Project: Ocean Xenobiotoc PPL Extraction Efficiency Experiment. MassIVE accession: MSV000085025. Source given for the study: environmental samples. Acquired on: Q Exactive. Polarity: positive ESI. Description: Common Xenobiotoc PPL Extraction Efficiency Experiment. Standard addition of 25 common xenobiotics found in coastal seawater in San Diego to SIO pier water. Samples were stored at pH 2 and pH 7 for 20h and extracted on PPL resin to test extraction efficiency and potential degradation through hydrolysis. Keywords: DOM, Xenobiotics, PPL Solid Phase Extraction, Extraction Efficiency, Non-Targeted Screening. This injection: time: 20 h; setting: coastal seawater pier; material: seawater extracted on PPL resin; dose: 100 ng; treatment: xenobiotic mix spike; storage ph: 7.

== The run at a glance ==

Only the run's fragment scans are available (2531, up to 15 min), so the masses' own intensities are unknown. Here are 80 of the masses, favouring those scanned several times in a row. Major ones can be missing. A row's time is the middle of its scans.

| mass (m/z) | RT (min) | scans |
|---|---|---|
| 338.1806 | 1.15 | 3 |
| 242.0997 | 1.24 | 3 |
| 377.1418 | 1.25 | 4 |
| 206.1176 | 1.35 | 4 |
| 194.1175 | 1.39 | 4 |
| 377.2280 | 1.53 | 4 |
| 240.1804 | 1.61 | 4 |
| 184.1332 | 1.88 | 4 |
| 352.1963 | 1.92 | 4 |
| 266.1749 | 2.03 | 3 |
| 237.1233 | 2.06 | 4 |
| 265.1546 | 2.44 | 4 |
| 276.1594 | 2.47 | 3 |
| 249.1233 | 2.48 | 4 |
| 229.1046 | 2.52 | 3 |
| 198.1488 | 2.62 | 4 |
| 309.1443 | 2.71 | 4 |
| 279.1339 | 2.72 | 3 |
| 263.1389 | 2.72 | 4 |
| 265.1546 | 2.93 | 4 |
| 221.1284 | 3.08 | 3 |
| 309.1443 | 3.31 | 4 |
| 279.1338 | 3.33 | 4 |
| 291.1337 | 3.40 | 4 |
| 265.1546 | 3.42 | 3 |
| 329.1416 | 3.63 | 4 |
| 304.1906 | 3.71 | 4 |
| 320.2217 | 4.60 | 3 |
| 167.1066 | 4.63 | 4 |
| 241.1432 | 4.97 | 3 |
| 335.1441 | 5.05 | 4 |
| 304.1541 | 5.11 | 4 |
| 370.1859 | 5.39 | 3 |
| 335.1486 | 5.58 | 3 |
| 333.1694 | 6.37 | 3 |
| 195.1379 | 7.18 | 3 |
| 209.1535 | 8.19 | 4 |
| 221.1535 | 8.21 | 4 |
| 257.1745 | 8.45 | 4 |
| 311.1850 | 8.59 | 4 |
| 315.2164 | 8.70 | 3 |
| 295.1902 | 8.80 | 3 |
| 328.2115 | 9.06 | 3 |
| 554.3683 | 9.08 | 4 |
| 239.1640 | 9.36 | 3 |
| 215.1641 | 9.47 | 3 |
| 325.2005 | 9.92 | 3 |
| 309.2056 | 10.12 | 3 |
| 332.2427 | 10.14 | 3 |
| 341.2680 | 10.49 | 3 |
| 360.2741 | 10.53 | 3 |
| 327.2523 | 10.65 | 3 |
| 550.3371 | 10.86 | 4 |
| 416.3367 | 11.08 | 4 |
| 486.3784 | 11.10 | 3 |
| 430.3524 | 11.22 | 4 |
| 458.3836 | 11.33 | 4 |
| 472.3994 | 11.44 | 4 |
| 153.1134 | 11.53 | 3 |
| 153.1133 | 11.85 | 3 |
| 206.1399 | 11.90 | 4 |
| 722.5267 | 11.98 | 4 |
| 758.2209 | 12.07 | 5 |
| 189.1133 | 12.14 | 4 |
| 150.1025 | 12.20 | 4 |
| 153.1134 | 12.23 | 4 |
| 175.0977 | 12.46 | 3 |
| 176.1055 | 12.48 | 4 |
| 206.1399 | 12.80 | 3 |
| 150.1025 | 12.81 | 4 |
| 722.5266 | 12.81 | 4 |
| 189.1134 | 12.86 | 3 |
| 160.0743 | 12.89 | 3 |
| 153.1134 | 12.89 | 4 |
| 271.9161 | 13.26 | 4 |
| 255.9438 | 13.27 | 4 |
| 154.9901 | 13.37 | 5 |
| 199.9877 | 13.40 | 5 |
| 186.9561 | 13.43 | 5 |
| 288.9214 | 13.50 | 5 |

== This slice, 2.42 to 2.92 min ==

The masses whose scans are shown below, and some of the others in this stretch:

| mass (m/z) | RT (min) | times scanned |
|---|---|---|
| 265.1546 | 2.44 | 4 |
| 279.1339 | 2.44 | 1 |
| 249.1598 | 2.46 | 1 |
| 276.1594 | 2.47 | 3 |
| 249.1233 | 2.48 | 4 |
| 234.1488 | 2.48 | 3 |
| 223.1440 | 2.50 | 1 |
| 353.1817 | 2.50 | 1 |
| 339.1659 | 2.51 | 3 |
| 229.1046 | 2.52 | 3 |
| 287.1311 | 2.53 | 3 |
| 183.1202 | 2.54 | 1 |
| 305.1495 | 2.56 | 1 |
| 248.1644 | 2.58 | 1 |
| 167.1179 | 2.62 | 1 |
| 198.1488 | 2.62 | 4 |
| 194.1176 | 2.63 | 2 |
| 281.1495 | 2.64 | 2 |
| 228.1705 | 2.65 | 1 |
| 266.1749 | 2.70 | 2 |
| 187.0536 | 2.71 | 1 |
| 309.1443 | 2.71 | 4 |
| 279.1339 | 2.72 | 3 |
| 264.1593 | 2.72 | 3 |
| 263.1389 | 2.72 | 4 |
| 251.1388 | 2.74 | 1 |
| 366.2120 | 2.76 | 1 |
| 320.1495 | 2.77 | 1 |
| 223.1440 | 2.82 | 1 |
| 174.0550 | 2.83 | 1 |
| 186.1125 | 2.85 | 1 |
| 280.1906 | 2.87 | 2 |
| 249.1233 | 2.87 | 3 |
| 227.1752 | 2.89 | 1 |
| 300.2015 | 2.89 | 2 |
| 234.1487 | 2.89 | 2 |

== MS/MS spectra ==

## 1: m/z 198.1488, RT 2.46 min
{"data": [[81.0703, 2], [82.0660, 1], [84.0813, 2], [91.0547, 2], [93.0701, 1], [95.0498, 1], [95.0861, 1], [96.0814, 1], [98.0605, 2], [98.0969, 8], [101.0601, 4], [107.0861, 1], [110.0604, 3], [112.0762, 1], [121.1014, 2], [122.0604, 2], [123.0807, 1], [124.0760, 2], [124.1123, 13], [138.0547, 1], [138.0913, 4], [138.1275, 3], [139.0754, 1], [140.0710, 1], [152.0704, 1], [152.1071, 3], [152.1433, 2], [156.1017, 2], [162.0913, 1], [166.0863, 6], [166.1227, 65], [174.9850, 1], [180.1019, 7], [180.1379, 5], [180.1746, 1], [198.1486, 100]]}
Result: Composition C11H20NO2+; not identified further.
Peaks: 98.0969 = C6H12N+ | 101.0601 = C5H9O2+ | 124.1123 = C8H14N+ | 138.0913 = C8H12NO+ | 152.1071 = C9H14NO+ | 166.1227 = C10H16NO+ | 180.1379 = C11H18NO+ | 198.1486 = precursor

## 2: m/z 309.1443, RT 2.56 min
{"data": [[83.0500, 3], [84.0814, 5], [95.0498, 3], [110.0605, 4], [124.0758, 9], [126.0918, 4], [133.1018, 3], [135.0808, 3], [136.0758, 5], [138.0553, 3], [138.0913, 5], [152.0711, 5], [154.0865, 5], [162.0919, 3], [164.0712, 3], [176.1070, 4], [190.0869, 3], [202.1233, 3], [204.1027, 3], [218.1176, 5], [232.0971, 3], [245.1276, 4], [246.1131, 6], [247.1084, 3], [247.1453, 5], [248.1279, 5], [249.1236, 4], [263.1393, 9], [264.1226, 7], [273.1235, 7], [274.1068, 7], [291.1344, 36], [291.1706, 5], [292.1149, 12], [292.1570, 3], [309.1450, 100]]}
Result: Composition C15H21N2O5+; not identified further.
Peaks: 83.0500 = C5H7O+ | 84.0814 = C5H10N+ | 95.0498 = C6H7O+ | 110.0605 = C6H8NO+ | 124.0758 = C7H10NO+ | 126.0918 = C7H12NO+ | 135.0808 = C9H11O+ | 136.0758 = C8H10NO+ | 138.0553 = C7H8NO2+ | 138.0913 = C8H12NO+ | 152.0711 = C8H10NO2+ | 154.0865 = C8H12NO2+ | 162.0919 = C10H12NO+ | 164.0712 = C9H10NO2+ | 176.1070 = C11H14NO+ | 190.0869 = C11H12NO2+ | 202.1233 = C13H16NO+ | 204.1027 = C12H14NO2+ | 218.1176 = C13H16NO2+ | 232.0971 = C13H14NO3+ | 246.1131 = C14H16NO3+ | 247.1084 = C13H15N2O3+ | 247.1453 = C14H19N2O2+ | 248.1279 = C14H18NO3+ | 249.1236 = C13H17N2O3+ | 263.1393 = C14H19N2O3+ | 273.1235 = C15H17N2O3+ | 291.1344 = C15H19N2O4+ | 309.1450 = precursor

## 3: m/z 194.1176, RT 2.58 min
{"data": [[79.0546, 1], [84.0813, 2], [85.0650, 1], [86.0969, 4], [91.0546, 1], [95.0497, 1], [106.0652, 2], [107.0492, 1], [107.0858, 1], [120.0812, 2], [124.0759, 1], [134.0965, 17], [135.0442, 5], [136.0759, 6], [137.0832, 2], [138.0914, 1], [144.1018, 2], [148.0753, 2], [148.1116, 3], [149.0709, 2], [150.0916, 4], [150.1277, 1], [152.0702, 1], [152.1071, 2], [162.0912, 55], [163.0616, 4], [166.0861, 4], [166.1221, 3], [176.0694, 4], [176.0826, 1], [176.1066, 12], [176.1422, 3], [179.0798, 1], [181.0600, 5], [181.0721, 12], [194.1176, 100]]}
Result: Composition C11H16NO2+; not identified further.
Peaks: 86.0969 = C5H12N+ | 134.0965 = C9H12N+ | 135.0442 = C8H7O2+ | 136.0759 = C8H10NO+ | 148.1116 = C10H14N+ | 150.0916 = C9H12NO+ | 162.0912 = C10H12NO+ | 166.0861 = C9H12NO2+ | 166.1221 = C10H16NO+ | 176.1066 = C11H14NO+ | 194.1176 = precursor

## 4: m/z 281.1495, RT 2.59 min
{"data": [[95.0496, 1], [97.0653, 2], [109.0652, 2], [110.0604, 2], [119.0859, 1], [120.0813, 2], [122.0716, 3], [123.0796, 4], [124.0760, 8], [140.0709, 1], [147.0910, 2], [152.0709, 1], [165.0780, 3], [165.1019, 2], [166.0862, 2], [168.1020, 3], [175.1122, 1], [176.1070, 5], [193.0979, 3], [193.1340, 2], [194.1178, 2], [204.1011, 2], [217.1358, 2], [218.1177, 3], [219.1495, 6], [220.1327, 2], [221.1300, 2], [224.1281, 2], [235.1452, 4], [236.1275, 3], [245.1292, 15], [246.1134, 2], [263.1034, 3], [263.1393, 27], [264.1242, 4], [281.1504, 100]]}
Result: Composition C14H21N2O4+; not identified further.
Peaks: 95.0496 = C6H7O+ | 97.0653 = C6H9O+ | 109.0652 = C7H9O+ | 110.0604 = C6H8NO+ | 119.0859 = C9H11+ | 120.0813 = C8H10N+ | 124.0760 = C7H10NO+ | 140.0709 = C7H10NO2+ | 152.0709 = C8H10NO2+ | 165.0780 = C9H11NO2+• | 165.1019 = C9H13N2O+ | 166.0862 = C9H12NO2+ | 168.1020 = C9H14NO2+ | 175.1122 = C12H15O+ | 176.1070 = C11H14NO+ | 193.0979 = C10H13N2O2+ | 193.1340 = C11H17N2O+ | 194.1178 = C11H16NO2+ | 218.1177 = C13H16NO2+ | 219.1495 = C13H19N2O+ | 221.1300 = C12H17N2O2+ | 224.1281 = C12H18NO3+ | 235.1452 = C13H19N2O2+ | 245.1292 = C14H17N2O2+ | 246.1134 = C14H16NO3+ | 263.1393 = C14H19N2O3+ | 264.1242 = C14H18NO4+ | 281.1504 = precursor

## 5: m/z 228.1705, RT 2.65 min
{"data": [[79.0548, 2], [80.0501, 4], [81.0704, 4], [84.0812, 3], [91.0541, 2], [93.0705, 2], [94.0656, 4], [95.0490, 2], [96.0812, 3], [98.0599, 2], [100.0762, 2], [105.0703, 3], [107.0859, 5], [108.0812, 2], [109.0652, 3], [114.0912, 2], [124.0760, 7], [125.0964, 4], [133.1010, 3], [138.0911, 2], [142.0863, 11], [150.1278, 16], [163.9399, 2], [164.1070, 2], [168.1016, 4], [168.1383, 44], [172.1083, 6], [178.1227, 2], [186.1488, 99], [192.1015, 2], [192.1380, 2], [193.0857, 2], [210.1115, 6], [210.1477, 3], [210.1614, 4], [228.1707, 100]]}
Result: Best ion formula, uncertain: C11H22N3O2+.
Peaks: 94.0656 = C6H8N+ | 107.0859 = C8H11+ | 124.0760 = C7H10NO+ | 142.0863 = C7H12NO2+ | 150.1278 = C10H16N+ | 168.1016 = C9H14NO2+ | 168.1383 = C10H18NO+ | 172.1083 = C7H14N3O2+ | 186.1488 = C10H20NO2+ | 210.1614 = C11H20N3O+ | 228.1707 = precursor

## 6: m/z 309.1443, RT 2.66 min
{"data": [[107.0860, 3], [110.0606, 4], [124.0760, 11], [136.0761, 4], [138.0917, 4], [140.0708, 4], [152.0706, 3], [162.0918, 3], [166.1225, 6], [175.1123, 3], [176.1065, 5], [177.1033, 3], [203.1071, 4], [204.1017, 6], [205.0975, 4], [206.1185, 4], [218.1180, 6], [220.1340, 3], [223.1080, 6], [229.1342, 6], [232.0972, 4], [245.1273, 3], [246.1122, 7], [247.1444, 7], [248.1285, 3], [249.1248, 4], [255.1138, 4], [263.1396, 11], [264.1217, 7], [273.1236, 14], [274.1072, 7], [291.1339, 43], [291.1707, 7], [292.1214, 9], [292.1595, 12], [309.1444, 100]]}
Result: Composition C15H21N2O5+; not identified further.
Peaks: 107.0860 = C8H11+ | 110.0606 = C6H8NO+ | 124.0760 = C7H10NO+ | 136.0761 = C8H10NO+ | 138.0917 = C8H12NO+ | 140.0708 = C7H10NO2+ | 152.0706 = C8H10NO2+ | 162.0918 = C10H12NO+ | 166.1225 = C10H16NO+ | 175.1123 = C12H15O+ | 176.1065 = C11H14NO+ | 177.1033 = C10H13N2O+ | 203.1071 = C13H15O2+ | 204.1017 = C12H14NO2+ | 205.0975 = C11H13N2O2+ | 206.1185 = C12H16NO2+ | 218.1180 = C13H16NO2+ | 220.1340 = C13H18NO2+ | 223.1080 = C11H15N2O3+ | 229.1342 = C14H17N2O+ | 232.0972 = C13H14NO3+ | 246.1122 = C14H16NO3+ | 247.1444 = C14H19N2O2+ | 248.1285 = C14H18NO3+ | 249.1248 = C13H17N2O3+ | 255.1138 = C15H15N2O2+ | 263.1396 = C14H19N2O3+ | 273.1236 = C15H17N2O3+ | 274.1072 = C15H16NO4+ | 291.1339 = C15H19N2O4+ | 309.1444 = precursor

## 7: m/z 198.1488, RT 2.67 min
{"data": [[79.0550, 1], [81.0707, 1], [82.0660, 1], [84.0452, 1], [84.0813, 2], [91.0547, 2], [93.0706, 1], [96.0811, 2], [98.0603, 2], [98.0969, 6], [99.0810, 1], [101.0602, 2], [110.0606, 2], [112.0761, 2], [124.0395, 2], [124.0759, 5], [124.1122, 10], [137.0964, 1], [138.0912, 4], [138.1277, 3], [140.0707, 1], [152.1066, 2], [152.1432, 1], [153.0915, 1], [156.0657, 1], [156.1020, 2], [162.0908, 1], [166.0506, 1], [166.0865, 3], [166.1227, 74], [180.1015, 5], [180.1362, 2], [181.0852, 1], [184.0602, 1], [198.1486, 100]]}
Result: Composition C11H20NO2+; not identified further.
Peaks: 98.0969 = C6H12N+ | 124.0759 = C7H10NO+ | 124.1122 = C8H14N+ | 138.0912 = C8H12NO+ | 138.1277 = C9H16N+ | 166.1227 = C10H16NO+ | 198.1486 = precursor

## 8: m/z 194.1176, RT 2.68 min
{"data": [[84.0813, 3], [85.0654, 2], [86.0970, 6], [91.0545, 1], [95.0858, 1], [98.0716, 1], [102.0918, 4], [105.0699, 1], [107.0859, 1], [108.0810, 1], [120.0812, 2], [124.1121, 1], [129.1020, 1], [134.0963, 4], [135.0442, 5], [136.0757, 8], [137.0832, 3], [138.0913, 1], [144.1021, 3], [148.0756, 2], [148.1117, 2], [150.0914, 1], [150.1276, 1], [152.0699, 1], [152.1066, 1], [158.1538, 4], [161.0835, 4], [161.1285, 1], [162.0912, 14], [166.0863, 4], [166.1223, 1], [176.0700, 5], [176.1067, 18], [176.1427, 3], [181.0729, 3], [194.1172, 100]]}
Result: Composition C11H16NO2+; not identified further.
Peaks: 84.0813 = C5H10N+ | 85.0654 = C5H9O+ | 86.0970 = C5H12N+ | 91.0545 = C7H7+ | 95.0858 = C7H11+ | 102.0918 = C5H12NO+ | 105.0699 = C8H9+ | 107.0859 = C8H11+ | 108.0810 = C7H10N+ | 120.0812 = C8H10N+ | 124.1121 = C8H14N+ | 134.0963 = C9H12N+ | 135.0442 = C8H7O2+ | 136.0757 = C8H10NO+ | 137.0832 = C8H11NO+• | 138.0913 = C8H12NO+ | 144.1021 = C7H14NO2+ | 148.0756 = C9H10NO+ | 148.1117 = C10H14N+ | 150.0914 = C9H12NO+ | 150.1276 = C10H16N+ | 152.1066 = C9H14NO+ | 161.0835 = C10H11NO+• | 162.0912 = C10H12NO+ | 166.0863 = C9H12NO2+ | 166.1223 = C10H16NO+ | 176.1067 = C11H14NO+ | 194.1172 = precursor

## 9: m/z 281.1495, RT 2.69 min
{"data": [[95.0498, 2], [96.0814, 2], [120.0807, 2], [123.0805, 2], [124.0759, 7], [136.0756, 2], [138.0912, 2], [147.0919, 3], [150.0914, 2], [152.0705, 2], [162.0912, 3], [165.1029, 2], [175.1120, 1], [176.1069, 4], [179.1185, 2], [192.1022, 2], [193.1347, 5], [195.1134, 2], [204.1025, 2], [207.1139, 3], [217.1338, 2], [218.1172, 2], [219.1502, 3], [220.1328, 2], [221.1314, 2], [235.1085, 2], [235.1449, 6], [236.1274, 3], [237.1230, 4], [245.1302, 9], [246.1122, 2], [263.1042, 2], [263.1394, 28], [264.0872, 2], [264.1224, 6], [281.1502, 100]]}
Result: Composition C14H21N2O4+; not identified further.
Peaks: 95.0498 = C6H7O+ | 96.0814 = C6H10N+ | 120.0807 = C8H10N+ | 123.0805 = C8H11O+ | 124.0759 = C7H10NO+ | 136.0756 = C8H10NO+ | 138.0912 = C8H12NO+ | 147.0919 = C9H11N2+ | 150.0914 = C9H12NO+ | 152.0705 = C8H10NO2+ | 162.0912 = C10H12NO+ | 165.1029 = C9H13N2O+ | 175.1120 = C12H15O+ | 176.1069 = C11H14NO+ | 179.1185 = C10H15N2O+ | 192.1022 = C11H14NO2+ | 193.1347 = C11H17N2O+ | 195.1134 = C10H15N2O2+ | 204.1025 = C12H14NO2+ | 207.1139 = C11H15N2O2+ | 217.1338 = C13H17N2O+ | 218.1172 = C13H16NO2+ | 219.1502 = C13H19N2O+ | 235.1085 = C12H15N2O3+ | 235.1449 = C13H19N2O2+ | 237.1230 = C12H17N2O3+ | 246.1122 = C14H16NO3+ | 263.1394 = C14H19N2O3+ | 281.1502 = precursor

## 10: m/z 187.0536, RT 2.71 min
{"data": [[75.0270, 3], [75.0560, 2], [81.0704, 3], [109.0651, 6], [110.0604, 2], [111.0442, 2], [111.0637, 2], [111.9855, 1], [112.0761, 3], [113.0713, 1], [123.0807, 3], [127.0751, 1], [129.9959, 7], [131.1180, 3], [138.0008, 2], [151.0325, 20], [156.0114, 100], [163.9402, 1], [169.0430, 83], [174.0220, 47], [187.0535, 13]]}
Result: Likely formula C7H10N2O2S ([M+H]+, ion C7H11N2O2S+). Likely class: Azoles.
Possible structures for C7H10N2O2S [M+H]+ (probability): 2-(1-hydroxyethyl)-N-methyl-1,3-thiazole-4-carboxamide, CNC(=O)c1csc(C(C)O)n1 (0.47) | something else (0.53)
Peaks: 109.0651 = C7H9O+ | 129.9959 = C4H4NO2S+ | 151.0325 = C7H7N2S+ | 156.0114 = C6H6NO2S+ | 169.0430 = C7H9N2OS+ | 187.0535 = precursor

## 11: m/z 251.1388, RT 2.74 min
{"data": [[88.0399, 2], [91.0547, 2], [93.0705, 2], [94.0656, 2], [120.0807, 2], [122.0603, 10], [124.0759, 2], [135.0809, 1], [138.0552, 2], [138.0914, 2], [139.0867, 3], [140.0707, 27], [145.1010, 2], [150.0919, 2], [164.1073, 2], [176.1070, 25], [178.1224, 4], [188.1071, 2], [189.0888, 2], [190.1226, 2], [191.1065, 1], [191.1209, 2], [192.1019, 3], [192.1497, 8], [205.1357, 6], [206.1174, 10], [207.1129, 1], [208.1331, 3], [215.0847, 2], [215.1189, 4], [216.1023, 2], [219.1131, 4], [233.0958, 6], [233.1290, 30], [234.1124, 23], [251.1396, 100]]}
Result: Likely formula C13H18N2O3 ([M+H]+, ion C13H19N2O3+).
Possible structures for C13H18N2O3 [M+H]+ (probability): Cladosin C (major tautomer), CC(C)=C1NC(=O)C(C(=N)C=CCC(C)O)=C1O (0.13) | something else (0.87)
Peaks: 88.0399 = C3H6NO2+ | 91.0547 = C7H7+ | 93.0705 = C7H9+ | 94.0656 = C6H8N+ | 120.0807 = C8H10N+ | 122.0603 = C7H8NO+ | 124.0759 = C7H10NO+ | 135.0809 = C9H11O+ | 138.0552 = C7H8NO2+ | 138.0914 = C8H12NO+ | 139.0867 = C7H11N2O+ | 140.0707 = C7H10NO2+ | 145.1010 = C11H13+ | 150.0919 = C9H12NO+ | 164.1073 = C10H14NO+ | 176.1070 = C11H14NO+ | 178.1224 = C11H16NO+ | 188.1071 = C12H14NO+ | 190.1226 = C12H16NO+ | 191.1065 = C12H15O2+ | 192.1019 = C11H14NO2+ | 206.1174 = C12H16NO2+ | 207.1129 = C11H15N2O2+ | 208.1331 = C12H18NO2+ | 215.1189 = C13H15N2O+ | 216.1023 = C13H14NO2+ | 219.1131 = C12H15N2O2+ | 233.1290 = C13H17N2O2+ | 234.1124 = C13H16NO3+ | 251.1396 = precursor

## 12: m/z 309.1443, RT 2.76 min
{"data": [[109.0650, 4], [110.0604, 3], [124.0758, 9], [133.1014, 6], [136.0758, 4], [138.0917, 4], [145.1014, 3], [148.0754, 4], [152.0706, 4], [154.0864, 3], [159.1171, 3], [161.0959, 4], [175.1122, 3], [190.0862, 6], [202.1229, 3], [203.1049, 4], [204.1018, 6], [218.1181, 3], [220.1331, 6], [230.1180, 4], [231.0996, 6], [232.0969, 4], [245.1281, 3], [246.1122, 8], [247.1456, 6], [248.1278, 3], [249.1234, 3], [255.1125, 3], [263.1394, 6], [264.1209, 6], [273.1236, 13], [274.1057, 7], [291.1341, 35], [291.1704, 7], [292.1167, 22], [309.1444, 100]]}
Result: Composition C15H21N2O5+; not identified further.
Peaks: 109.0650 = C7H9O+ | 110.0604 = C6H8NO+ | 124.0758 = C7H10NO+ | 136.0758 = C8H10NO+ | 138.0917 = C8H12NO+ | 145.1014 = C11H13+ | 148.0754 = C9H10NO+ | 152.0706 = C8H10NO2+ | 154.0864 = C8H12NO2+ | 159.1171 = C12H15+ | 161.0959 = C11H13O+ | 175.1122 = C12H15O+ | 190.0862 = C11H12NO2+ | 202.1229 = C13H16NO+ | 204.1018 = C12H14NO2+ | 218.1181 = C13H16NO2+ | 220.1331 = C13H18NO2+ | 230.1180 = C14H16NO2+ | 232.0969 = C13H14NO3+ | 245.1281 = C14H17N2O2+ | 246.1122 = C14H16NO3+ | 247.1456 = C14H19N2O2+ | 248.1278 = C14H18NO3+ | 249.1234 = C13H17N2O3+ | 255.1125 = C15H15N2O2+ | 263.1394 = C14H19N2O3+ | 273.1236 = C15H17N2O3+ | 291.1341 = C15H19N2O4+ | 309.1444 = precursor

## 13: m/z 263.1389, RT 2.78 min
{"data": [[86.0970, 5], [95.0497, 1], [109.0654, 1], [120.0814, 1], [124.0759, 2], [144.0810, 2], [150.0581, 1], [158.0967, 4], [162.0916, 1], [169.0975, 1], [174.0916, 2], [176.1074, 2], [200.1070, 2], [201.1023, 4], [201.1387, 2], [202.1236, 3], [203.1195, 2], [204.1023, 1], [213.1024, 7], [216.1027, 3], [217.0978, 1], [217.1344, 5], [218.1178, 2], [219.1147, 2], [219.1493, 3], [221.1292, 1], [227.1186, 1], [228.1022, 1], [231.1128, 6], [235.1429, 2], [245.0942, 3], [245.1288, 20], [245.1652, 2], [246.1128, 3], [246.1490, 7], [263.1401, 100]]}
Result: Composition C14H19N2O3+; not identified further.
Peaks: 86.0970 = C5H12N+ | 95.0497 = C6H7O+ | 109.0654 = C7H9O+ | 120.0814 = C8H10N+ | 124.0759 = C7H10NO+ | 144.0810 = C10H10N+ | 158.0967 = C11H12N+ | 162.0916 = C10H12NO+ | 169.0975 = C8H13N2O2+ | 174.0916 = C11H12NO+ | 176.1074 = C11H14NO+ | 200.1070 = C13H14NO+ | 201.1023 = C12H13N2O+ | 201.1387 = C13H17N2+ | 202.1236 = C13H16NO+ | 204.1023 = C12H14NO2+ | 213.1024 = C13H13N2O+ | 216.1027 = C13H14NO2+ | 217.0978 = C12H13N2O2+ | 217.1344 = C13H17N2O+ | 218.1178 = C13H16NO2+ | 219.1493 = C13H19N2O+ | 221.1292 = C12H17N2O2+ | 227.1186 = C14H15N2O+ | 228.1022 = C14H14NO2+ | 231.1128 = C13H15N2O2+ | 245.1288 = C14H17N2O2+ | 246.1128 = C14H16NO3+ | 263.1401 = precursor

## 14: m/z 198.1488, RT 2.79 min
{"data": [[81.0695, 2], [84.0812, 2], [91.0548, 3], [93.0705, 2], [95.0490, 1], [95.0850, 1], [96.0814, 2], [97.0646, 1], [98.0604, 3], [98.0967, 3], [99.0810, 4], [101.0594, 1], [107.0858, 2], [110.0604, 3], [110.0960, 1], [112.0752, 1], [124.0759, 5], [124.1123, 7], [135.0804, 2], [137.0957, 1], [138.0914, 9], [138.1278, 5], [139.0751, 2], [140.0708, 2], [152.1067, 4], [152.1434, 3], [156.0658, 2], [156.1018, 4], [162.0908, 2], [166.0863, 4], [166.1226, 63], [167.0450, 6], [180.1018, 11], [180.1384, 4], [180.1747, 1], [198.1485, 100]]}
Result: Composition C11H20NO2+; not identified further.
Peaks: 91.0548 = C7H7+ | 98.0604 = C5H8NO+ | 98.0967 = C6H12N+ | 99.0810 = C6H11O+ | 110.0604 = C6H8NO+ | 124.0759 = C7H10NO+ | 124.1123 = C8H14N+ | 138.0914 = C8H12NO+ | 138.1278 = C9H16N+ | 152.1067 = C9H14NO+ | 152.1434 = C10H18N+ | 156.1018 = C8H14NO2+ | 166.1226 = C10H16NO+ | 180.1384 = C11H18NO+ | 198.1485 = precursor

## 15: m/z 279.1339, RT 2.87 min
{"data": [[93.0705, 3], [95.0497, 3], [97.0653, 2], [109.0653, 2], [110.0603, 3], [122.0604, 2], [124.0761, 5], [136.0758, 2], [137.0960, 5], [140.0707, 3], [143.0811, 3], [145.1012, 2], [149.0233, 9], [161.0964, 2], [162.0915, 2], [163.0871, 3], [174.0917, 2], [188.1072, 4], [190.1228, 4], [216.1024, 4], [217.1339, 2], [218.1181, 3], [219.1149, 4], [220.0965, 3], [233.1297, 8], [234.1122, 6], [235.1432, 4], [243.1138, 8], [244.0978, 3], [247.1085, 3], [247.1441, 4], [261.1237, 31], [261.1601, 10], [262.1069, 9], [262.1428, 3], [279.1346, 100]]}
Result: Composition C14H19N2O4+; not identified further.
Peaks: 93.0705 = C7H9+ | 95.0497 = C6H7O+ | 97.0653 = C6H9O+ | 109.0653 = C7H9O+ | 110.0603 = C6H8NO+ | 122.0604 = C7H8NO+ | 124.0761 = C7H10NO+ | 136.0758 = C8H10NO+ | 137.0960 = C9H13O+ | 140.0707 = C7H10NO2+ | 143.0811 = C6H11N2O2+ | 145.1012 = C11H13+ | 149.0233 = C8H5O3+ | 161.0964 = C11H13O+ | 162.0915 = C10H12NO+ | 163.0871 = C9H11N2O+ | 174.0917 = C11H12NO+ | 188.1072 = C12H14NO+ | 190.1228 = C12H16NO+ | 216.1024 = C13H14NO2+ | 217.1339 = C13H17N2O+ | 218.1181 = C13H16NO2+ | 220.0965 = C12H14NO3+ | 233.1297 = C13H17N2O2+ | 234.1122 = C13H16NO3+ | 243.1138 = C14H15N2O2+ | 244.0978 = C14H14NO3+ | 247.1085 = C13H15N2O3+ | 261.1237 = C14H17N2O3+ | 279.1346 = precursor

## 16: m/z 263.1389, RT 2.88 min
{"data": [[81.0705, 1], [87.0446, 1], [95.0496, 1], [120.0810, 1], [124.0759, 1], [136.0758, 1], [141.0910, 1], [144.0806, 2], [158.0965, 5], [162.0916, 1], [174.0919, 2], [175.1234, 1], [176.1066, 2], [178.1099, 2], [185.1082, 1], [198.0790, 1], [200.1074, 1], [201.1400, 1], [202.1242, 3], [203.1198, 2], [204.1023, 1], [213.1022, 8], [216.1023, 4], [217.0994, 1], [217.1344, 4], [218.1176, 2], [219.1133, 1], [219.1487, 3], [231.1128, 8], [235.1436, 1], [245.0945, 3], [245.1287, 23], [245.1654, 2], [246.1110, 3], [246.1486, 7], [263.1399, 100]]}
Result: Composition C14H19N2O3+; not identified further.
Peaks: 81.0705 = C6H9+ | 87.0446 = C4H7O2+ | 95.0496 = C6H7O+ | 120.0810 = C8H10N+ | 124.0759 = C7H10NO+ | 136.0758 = C8H10NO+ | 141.0910 = C8H13O2+ | 144.0806 = C10H10N+ | 158.0965 = C11H12N+ | 162.0916 = C10H12NO+ | 174.0919 = C11H12NO+ | 175.1234 = C11H15N2+ | 176.1066 = C11H14NO+ | 185.1082 = C12H13N2+ | 200.1074 = C13H14NO+ | 201.1400 = C13H17N2+ | 204.1023 = C12H14NO2+ | 213.1022 = C13H13N2O+ | 216.1023 = C13H14NO2+ | 217.1344 = C13H17N2O+ | 218.1176 = C13H16NO2+ | 219.1133 = C12H15N2O2+ | 231.1128 = C13H15N2O2+ | 245.1287 = C14H17N2O2+ | 263.1399 = precursor

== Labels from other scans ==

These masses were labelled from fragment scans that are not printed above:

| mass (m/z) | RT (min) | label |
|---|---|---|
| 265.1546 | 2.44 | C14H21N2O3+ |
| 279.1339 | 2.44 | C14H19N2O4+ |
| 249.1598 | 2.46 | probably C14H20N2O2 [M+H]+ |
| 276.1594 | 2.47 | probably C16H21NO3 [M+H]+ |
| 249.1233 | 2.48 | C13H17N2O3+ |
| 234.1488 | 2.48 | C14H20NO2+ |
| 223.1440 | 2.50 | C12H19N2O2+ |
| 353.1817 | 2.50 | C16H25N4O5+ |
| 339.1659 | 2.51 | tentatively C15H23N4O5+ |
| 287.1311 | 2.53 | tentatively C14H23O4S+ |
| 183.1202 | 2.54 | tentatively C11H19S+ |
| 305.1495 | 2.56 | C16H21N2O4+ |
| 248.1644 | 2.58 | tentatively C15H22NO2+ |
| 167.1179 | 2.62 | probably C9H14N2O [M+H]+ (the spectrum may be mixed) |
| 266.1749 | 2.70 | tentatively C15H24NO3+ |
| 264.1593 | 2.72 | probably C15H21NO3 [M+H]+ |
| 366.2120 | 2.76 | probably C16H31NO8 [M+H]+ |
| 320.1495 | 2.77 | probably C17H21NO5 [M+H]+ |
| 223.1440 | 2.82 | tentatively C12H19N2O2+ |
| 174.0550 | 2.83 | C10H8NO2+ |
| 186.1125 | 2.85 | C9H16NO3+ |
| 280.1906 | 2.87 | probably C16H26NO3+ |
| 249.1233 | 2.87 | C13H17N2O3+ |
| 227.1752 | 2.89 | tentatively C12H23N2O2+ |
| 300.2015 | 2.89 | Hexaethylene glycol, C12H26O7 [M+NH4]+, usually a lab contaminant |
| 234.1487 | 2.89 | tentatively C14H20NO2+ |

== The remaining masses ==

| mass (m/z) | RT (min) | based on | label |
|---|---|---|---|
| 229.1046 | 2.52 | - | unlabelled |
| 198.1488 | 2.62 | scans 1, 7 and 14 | C11H20NO2+ |
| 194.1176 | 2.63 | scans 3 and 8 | C11H16NO2+ |
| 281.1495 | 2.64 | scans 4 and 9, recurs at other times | C14H21N2O4+ (perhaps background, or a peak's tail) |
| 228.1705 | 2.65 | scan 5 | tentatively C11H22N3O2+ |
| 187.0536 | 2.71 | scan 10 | probably C7H10N2O2S [M+H]+ |
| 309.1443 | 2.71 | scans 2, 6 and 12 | C15H21N2O5+ |
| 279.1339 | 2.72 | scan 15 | C14H19N2O4+ |
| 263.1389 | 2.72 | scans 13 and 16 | C14H19N2O3+ |
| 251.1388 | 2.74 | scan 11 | probably C13H18N2O3 [M+H]+ |